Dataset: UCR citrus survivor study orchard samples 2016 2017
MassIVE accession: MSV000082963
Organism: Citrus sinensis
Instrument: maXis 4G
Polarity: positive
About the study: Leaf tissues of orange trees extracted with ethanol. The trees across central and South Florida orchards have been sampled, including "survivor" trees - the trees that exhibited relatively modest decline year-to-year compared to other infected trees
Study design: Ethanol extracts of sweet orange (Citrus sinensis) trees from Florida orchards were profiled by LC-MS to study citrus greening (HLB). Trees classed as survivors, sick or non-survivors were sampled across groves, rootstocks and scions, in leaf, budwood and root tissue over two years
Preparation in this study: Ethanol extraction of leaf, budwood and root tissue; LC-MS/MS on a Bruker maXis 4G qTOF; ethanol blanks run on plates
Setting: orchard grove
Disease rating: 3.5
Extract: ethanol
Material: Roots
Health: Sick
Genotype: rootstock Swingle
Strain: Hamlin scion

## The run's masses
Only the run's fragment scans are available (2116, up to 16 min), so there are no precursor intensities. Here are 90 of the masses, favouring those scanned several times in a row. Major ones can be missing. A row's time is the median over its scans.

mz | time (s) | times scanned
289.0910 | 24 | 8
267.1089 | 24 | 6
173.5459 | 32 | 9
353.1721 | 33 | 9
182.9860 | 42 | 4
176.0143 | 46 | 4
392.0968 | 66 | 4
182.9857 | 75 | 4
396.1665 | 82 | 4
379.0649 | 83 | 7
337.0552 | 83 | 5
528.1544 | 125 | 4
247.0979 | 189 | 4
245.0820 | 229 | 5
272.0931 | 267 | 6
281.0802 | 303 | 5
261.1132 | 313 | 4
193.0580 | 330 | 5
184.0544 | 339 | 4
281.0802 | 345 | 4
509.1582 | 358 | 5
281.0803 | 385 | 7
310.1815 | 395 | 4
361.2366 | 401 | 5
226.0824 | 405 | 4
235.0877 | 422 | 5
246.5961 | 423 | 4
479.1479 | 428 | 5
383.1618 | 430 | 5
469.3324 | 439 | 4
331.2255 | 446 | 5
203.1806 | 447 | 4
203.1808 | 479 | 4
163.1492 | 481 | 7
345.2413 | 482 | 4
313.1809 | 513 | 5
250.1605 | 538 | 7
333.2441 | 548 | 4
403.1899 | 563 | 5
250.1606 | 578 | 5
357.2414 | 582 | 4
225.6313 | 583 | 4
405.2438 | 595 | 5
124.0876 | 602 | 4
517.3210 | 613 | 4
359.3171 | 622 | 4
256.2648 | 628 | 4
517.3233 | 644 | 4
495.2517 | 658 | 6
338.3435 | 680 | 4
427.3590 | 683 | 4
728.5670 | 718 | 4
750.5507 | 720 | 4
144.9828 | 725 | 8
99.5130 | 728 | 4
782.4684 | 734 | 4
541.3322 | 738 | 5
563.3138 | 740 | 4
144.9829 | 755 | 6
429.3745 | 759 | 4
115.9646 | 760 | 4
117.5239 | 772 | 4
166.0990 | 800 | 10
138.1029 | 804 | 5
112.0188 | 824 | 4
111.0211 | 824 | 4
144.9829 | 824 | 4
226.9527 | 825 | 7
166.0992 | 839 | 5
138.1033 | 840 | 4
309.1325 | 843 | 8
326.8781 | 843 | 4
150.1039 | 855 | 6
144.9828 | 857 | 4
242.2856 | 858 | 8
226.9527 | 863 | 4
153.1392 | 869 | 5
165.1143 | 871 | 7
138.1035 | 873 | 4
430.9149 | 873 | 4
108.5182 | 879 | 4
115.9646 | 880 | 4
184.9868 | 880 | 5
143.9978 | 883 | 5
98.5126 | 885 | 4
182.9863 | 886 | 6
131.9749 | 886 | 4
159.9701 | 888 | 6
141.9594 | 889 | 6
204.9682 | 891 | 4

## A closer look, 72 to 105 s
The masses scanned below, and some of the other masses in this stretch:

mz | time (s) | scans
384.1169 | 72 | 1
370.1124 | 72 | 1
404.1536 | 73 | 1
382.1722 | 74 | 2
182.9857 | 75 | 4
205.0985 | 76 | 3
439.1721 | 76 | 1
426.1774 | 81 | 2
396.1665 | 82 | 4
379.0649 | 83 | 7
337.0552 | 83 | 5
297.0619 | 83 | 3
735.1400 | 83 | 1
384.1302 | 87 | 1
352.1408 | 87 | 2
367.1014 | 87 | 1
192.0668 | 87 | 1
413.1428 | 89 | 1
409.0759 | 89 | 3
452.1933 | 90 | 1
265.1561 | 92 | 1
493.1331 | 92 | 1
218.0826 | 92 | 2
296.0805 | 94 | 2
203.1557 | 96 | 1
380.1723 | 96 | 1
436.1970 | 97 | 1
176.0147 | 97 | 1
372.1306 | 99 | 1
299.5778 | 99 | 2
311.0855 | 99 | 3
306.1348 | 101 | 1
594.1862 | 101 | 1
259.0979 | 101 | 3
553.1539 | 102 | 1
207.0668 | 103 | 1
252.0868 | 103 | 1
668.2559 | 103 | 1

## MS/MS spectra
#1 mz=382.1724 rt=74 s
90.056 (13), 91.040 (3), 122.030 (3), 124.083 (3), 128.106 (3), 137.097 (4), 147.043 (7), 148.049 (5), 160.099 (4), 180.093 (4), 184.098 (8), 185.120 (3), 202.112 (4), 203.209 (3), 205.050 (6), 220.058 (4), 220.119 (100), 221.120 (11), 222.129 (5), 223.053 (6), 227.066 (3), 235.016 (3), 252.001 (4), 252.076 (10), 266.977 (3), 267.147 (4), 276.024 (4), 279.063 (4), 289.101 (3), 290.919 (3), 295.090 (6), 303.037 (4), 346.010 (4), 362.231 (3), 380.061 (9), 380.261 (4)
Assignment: [M+H]+ of C16H23N5O6; a weak lead is Zeatin-o-glucoside, CC(=CCNc1ncnc2nc[nH]c12)COC1OC(CO)C(O)C(O)C1O or something close to it. This scan alone may not settle the call. Confidence 0.57.
Assigned peaks:
  223.053: C13H7N2O2+
  220.058: C6H10N3O6+
  205.050: C11H9O4+
  184.098: C9H14NO3+
  90.056: C3H8NO2+

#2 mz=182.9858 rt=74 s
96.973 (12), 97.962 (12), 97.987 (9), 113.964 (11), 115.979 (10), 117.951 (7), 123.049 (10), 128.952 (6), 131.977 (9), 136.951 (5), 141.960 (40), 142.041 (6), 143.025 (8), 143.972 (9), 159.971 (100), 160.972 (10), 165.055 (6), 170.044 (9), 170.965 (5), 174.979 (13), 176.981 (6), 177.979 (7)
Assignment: Reads as inorganic or metal-containing ion. Confidence 0.80.

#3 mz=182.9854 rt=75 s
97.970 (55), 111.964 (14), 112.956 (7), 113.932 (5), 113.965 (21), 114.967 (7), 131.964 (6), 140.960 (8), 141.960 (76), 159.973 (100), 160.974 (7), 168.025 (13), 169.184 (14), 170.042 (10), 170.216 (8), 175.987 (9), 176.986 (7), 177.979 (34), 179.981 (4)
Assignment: Reads as inorganic or metal-containing ion. Confidence 0.80.

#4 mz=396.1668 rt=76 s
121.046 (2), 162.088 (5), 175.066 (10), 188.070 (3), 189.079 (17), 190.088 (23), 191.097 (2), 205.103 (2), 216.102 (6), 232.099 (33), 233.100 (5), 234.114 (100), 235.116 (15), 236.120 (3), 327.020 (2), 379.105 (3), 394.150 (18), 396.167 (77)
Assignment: Tentative composition C19H26NO8+. Confidence 0.61.
Assigned peaks:
  396.167: C19H26NO8+ precursor
  234.114: C13H16NO3+
  232.099: C13H14NO3+
  216.102: C13H14NO2+
  190.088: C11H12NO2+

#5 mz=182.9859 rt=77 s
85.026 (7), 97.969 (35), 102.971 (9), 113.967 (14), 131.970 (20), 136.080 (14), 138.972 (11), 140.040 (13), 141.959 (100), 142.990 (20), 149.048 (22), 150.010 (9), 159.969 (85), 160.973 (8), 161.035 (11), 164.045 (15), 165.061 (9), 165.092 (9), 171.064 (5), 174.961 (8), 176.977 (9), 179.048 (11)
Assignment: Reads as inorganic or metal-containing ion. This scan alone may not settle the call. Confidence 0.78.

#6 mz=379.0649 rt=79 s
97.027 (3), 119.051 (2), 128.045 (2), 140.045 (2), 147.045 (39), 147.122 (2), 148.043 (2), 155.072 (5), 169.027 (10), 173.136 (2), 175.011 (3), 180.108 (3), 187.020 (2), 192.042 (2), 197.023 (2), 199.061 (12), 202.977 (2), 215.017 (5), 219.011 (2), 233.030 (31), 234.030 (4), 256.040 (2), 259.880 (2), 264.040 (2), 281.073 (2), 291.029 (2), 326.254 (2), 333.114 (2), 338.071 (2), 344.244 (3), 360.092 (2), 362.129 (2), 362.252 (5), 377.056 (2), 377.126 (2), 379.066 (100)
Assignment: C15H16NaO10+; most likely C15H16O10 as [M+Na]+. No structure assigned. This scan alone may not settle the call. Confidence 0.74.
Assigned peaks:
  379.066: C15H16NaO10+ precursor
  219.011: C5H8NaO8+
  215.017: C6H8NaO7+
  199.061: C9H11O5+
  169.027: C9H6NaO2+
  155.072: C8H11O3+
  147.045: C9H7O2+
  119.051: C8H7O+
  97.027: C3H6NaO2+
Candidates for C15H16O10 [M+Na]+, with the chance of each:
  0.16 Coumaroyl + C6H9O8, O=C(C=Cc1ccc(O)cc1)OC(C(=O)O)C(O)C(O)C(O)C(=O)O
  0.84 something else

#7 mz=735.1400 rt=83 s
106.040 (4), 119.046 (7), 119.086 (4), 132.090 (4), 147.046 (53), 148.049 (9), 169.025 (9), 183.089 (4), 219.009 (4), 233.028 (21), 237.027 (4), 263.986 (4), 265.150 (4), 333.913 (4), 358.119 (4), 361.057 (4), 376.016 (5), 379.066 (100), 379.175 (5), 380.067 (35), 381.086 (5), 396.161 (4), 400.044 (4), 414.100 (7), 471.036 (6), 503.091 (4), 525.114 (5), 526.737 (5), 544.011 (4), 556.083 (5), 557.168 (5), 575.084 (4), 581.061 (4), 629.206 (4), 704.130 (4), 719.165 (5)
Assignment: Comes out with scan 6, and together they fit one molecule, C15H16O10, as [M+Na]+ there and [2M+Na]+ here. That would make the ion C30H32NaO20+.
Assigned peaks:
  471.036: C16H16NaO15+
  237.027: C7H9O9+
  233.028: C6H10NaO8+
  183.089: C6H15O6+
  147.046: C9H7O2+
  119.046: C6H8NaO+

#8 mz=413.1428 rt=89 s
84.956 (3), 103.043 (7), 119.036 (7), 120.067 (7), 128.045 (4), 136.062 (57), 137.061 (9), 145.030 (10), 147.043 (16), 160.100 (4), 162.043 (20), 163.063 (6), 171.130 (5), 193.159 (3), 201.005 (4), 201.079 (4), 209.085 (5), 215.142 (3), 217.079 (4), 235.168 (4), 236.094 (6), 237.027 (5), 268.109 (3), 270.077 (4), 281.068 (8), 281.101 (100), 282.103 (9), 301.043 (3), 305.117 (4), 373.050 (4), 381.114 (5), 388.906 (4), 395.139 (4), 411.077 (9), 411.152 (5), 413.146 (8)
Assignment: [M+H]+ of C15H20N6O8, probably N6-Threonylcarbamoyladenosine, CC(O)C(NC(=O)Nc1ncnc2c1ncn2C1OC(CO)C(O)C1O)C(=O)O. Confidence 0.75. Likely class: Purine nucleosides.
Assigned peaks:
  413.146: C15H21N6O8+ precursor
  281.101: C10H13N6O4+ from *n1cnc2c(NC(=O)NC(C(=O)O)C(C)O)ncnc21
  237.027: C8H5N4O5+
  235.168: C11H19N6+
  201.005: C7H5O7+
  163.063: C7H7N4O+
  145.030: C9H5O2+
  137.061: C8H9O2+
  120.067: C4H10NO3+ from *NC(C(=O)O)C(C)O
  119.036: C5H3N4+
Candidates for C15H20N6O8 [M+H]+, with the chance of each:
  0.75 N6-Threonylcarbamoyladenosine, CC(O)C(NC(=O)Nc1ncnc2c1ncn2C1OC(CO)C(O)C1O)C(=O)O
  0.25 something else

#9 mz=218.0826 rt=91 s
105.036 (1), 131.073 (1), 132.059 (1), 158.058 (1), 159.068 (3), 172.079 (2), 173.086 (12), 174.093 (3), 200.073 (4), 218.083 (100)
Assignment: Tentatively 2-(1-methyl-4-oxoquinolin-2-yl)acetic acid, Cn1c(CC(=O)O)cc(=O)c2ccccc21 (C12H11NO3, [M+H]+). Confidence 0.56. Likely class: Quinolines and derivatives.
Assigned peaks:
  218.083: C12H12NO3+ precursor
  200.073: C12H10NO2+ (loss of H2O)
  174.093: C11H12NO+ (loss of CO2)
Candidates for C12H11NO3 [M+H]+, with the chance of each:
  0.56 2-(1-methyl-4-oxoquinolin-2-yl)acetic acid, Cn1c(CC(=O)O)cc(=O)c2ccccc21
  0.06 2-(1-methyl-2-oxoquinolin-4-yl)acetic acid, Cn1c(=O)cc(CC(=O)O)c2ccccc21
  0.38 something else

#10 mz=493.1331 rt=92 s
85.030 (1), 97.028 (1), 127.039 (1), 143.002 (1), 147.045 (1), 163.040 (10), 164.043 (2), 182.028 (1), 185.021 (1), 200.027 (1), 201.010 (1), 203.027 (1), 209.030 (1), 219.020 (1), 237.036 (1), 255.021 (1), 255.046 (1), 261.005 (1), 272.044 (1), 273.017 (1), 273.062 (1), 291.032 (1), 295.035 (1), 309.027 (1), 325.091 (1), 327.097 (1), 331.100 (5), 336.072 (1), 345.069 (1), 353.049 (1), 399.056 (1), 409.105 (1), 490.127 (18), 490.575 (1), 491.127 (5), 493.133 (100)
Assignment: Ion formula C21H26NaO12+; adduct and structure open.

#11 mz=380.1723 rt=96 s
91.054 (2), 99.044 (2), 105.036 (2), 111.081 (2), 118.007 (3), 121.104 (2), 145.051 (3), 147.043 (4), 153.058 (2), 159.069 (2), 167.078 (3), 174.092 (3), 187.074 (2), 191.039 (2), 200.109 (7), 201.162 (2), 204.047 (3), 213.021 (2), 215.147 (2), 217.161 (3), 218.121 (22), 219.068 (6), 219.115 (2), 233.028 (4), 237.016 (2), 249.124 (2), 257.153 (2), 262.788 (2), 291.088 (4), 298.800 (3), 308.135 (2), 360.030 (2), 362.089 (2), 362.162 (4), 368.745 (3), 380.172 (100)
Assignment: Tentative composition C19H26NO7+. This scan alone may not settle the call. Confidence 0.73.
Assigned peaks:
  380.172: C19H26NO7+ precursor
  362.162: C19H24NO6+ (loss of H2O)
  291.088: C15H15O6+ (loss of C4H11NO)
  257.153: C17H21O2+
  219.068: C12H11O4+
  218.121: C13H16NO2+
  217.161: C15H21O+
  200.109: C13H14NO+
  174.092: C11H12NO+
  145.051: C6H9O4+
  111.081: C7H11O+
  99.044: C5H7O2+
  91.054: C7H7+
Candidates for C19H25NO7 [M+H]+, with the chance of each:
  0.13 Bruceolline M, CC(C)(O)C(=O)Cc1cn(C2OC(CO)C(O)C(O)C2O)c2ccccc12
  0.87 something else

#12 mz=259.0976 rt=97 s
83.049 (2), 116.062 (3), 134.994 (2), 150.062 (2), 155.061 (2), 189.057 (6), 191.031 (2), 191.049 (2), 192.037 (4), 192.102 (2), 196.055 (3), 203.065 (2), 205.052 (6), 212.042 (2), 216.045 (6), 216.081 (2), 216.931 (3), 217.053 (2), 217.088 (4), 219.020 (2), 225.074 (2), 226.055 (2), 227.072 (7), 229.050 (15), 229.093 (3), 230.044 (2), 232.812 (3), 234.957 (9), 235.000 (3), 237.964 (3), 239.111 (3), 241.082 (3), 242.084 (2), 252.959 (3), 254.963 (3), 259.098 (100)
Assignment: Ion formula C15H15O4+; adduct and structure open. This scan alone may not settle the call.

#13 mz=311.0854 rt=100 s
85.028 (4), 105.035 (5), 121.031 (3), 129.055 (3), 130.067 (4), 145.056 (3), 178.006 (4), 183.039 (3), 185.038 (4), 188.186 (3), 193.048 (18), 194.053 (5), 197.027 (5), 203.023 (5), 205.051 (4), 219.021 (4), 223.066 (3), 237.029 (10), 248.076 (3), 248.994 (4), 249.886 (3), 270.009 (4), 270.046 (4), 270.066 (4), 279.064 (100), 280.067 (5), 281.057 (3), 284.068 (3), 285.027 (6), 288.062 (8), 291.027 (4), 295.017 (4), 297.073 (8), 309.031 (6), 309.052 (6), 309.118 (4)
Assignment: Reads as metal adduct ion. Confidence 0.61.

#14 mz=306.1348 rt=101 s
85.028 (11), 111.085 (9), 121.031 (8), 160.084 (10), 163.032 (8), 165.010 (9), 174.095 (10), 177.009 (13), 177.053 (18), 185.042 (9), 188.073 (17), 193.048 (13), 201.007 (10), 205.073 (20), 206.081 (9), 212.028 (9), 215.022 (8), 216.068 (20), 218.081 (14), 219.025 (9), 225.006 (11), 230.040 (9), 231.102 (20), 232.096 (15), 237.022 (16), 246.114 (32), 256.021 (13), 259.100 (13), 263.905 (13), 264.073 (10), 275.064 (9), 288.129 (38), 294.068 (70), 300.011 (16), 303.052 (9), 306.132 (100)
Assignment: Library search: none. No confident formula. Neutral losses: C2H4O2 to 246.114, C5H8O4 to 174.095.

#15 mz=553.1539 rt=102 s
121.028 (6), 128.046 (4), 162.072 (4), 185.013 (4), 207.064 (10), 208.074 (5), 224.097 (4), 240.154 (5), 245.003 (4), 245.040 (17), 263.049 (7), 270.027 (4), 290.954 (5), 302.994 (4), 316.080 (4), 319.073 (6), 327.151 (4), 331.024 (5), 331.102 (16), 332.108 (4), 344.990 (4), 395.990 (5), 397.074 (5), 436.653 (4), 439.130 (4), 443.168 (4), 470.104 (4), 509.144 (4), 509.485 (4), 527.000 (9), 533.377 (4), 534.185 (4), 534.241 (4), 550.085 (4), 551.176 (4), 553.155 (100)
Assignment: Tentative composition C23H30NaO14+. This scan alone may not settle the call.

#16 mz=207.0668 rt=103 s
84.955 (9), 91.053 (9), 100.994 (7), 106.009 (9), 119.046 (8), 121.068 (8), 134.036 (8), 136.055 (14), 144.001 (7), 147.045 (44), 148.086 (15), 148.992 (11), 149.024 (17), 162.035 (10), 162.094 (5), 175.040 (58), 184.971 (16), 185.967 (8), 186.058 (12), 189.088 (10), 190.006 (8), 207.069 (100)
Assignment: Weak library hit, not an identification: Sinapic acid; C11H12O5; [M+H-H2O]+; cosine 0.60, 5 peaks. Ranked ion formulas (unconfirmed): C11H11O4+, score 0.39. Neutral losses: CH4O to 175.040, C2H4O2 to 147.045, C3H2O3 to 121.068.

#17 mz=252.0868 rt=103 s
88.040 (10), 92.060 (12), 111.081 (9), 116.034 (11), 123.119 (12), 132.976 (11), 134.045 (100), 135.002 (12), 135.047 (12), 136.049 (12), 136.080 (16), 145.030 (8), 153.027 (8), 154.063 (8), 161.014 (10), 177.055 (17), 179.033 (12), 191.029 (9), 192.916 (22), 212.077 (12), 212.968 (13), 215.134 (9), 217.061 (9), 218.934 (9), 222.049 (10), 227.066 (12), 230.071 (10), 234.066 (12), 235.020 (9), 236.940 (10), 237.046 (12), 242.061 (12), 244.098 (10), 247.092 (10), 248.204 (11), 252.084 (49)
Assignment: Ion formula C12H14NO5+; adduct and structure open. This scan alone may not settle the call.

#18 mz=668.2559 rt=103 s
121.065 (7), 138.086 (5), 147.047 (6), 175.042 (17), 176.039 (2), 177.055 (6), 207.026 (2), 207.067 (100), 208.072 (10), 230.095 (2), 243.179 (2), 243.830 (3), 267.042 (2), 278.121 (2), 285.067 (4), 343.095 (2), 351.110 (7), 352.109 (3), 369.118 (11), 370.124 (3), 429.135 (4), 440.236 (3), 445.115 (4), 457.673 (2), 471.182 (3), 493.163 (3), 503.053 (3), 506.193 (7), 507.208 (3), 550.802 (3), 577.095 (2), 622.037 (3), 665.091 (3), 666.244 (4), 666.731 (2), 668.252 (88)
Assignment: C31H42NO15+; most likely C31H41NO15 as [M+H]+. No structure assigned. Confidence 0.91.
Assigned peaks:
  668.252: C31H42NO15+ precursor
  506.193: C21H32NO13+
  445.115: C22H21O10+
  369.118: C17H21O9+
  351.110: C17H19O8+
  207.067: C11H11O4+
  177.055: C10H9O3+
  121.065: C8H9O+

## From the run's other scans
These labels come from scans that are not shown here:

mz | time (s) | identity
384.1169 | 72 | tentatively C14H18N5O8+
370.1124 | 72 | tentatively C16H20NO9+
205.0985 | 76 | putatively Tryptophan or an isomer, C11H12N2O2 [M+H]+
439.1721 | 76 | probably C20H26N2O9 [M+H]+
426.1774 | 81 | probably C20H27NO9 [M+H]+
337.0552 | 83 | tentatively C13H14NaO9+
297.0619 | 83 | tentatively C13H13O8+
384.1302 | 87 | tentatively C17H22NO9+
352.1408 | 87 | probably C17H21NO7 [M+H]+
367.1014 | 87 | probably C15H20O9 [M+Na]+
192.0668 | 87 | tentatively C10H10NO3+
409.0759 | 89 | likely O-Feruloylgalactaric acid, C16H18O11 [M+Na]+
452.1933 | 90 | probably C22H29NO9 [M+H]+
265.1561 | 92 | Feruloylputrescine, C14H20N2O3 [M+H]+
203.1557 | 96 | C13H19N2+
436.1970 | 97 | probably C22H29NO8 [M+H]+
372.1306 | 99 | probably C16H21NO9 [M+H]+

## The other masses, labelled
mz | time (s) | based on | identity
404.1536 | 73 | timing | probably [M+Na]+ of the molecule that gives 382.1722 (tentatively Zeatin-o-glucoside or an isomer)
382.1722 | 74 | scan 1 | tentatively Zeatin-o-glucoside or an isomer, C16H23N5O6 [M+H]+
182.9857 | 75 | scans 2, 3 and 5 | probably an inorganic or metal-containing ion
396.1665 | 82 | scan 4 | tentatively C19H26NO8+
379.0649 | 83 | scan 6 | probably C15H16O10 [M+Na]+
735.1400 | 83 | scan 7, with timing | probably [2M+Na]+ of the molecule that gives 379.0649 (C15H16O10)
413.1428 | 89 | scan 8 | likely N6-Threonylcarbamoyladenosine, C15H20N6O8 [M+H]+
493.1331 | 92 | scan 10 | probably C21H26NaO12+
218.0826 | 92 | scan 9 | tentatively 2-(1-methyl-4-oxoquinolin-2-yl)acetic acid, C12H11NO3 [M+H]+
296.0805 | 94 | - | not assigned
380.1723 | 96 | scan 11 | tentatively C19H26NO7+
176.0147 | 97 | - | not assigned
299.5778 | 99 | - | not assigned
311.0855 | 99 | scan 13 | probably a metal adduct ion
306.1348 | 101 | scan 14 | not assigned
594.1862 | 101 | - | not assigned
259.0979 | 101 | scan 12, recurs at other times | probably C15H15O4+ (perhaps background, or a peak's tail)
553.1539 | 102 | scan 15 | tentatively C23H30NaO14+
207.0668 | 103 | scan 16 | not assigned
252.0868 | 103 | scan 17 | probably C12H14NO5+
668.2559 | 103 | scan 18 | probably C31H41NO15 [M+H]+

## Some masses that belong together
- At 74 s, 2 masses probably come from one molecule, tentatively Zeatin-o-glucoside or an isomer (C16H23N5O6): 382.1722 [M+H]+ and 404.1536 [M+Na]+.
- At 83 s, 2 masses probably come from one molecule, C15H16O10: 379.0649 [M+Na]+ and 735.1400 [2M+Na]+.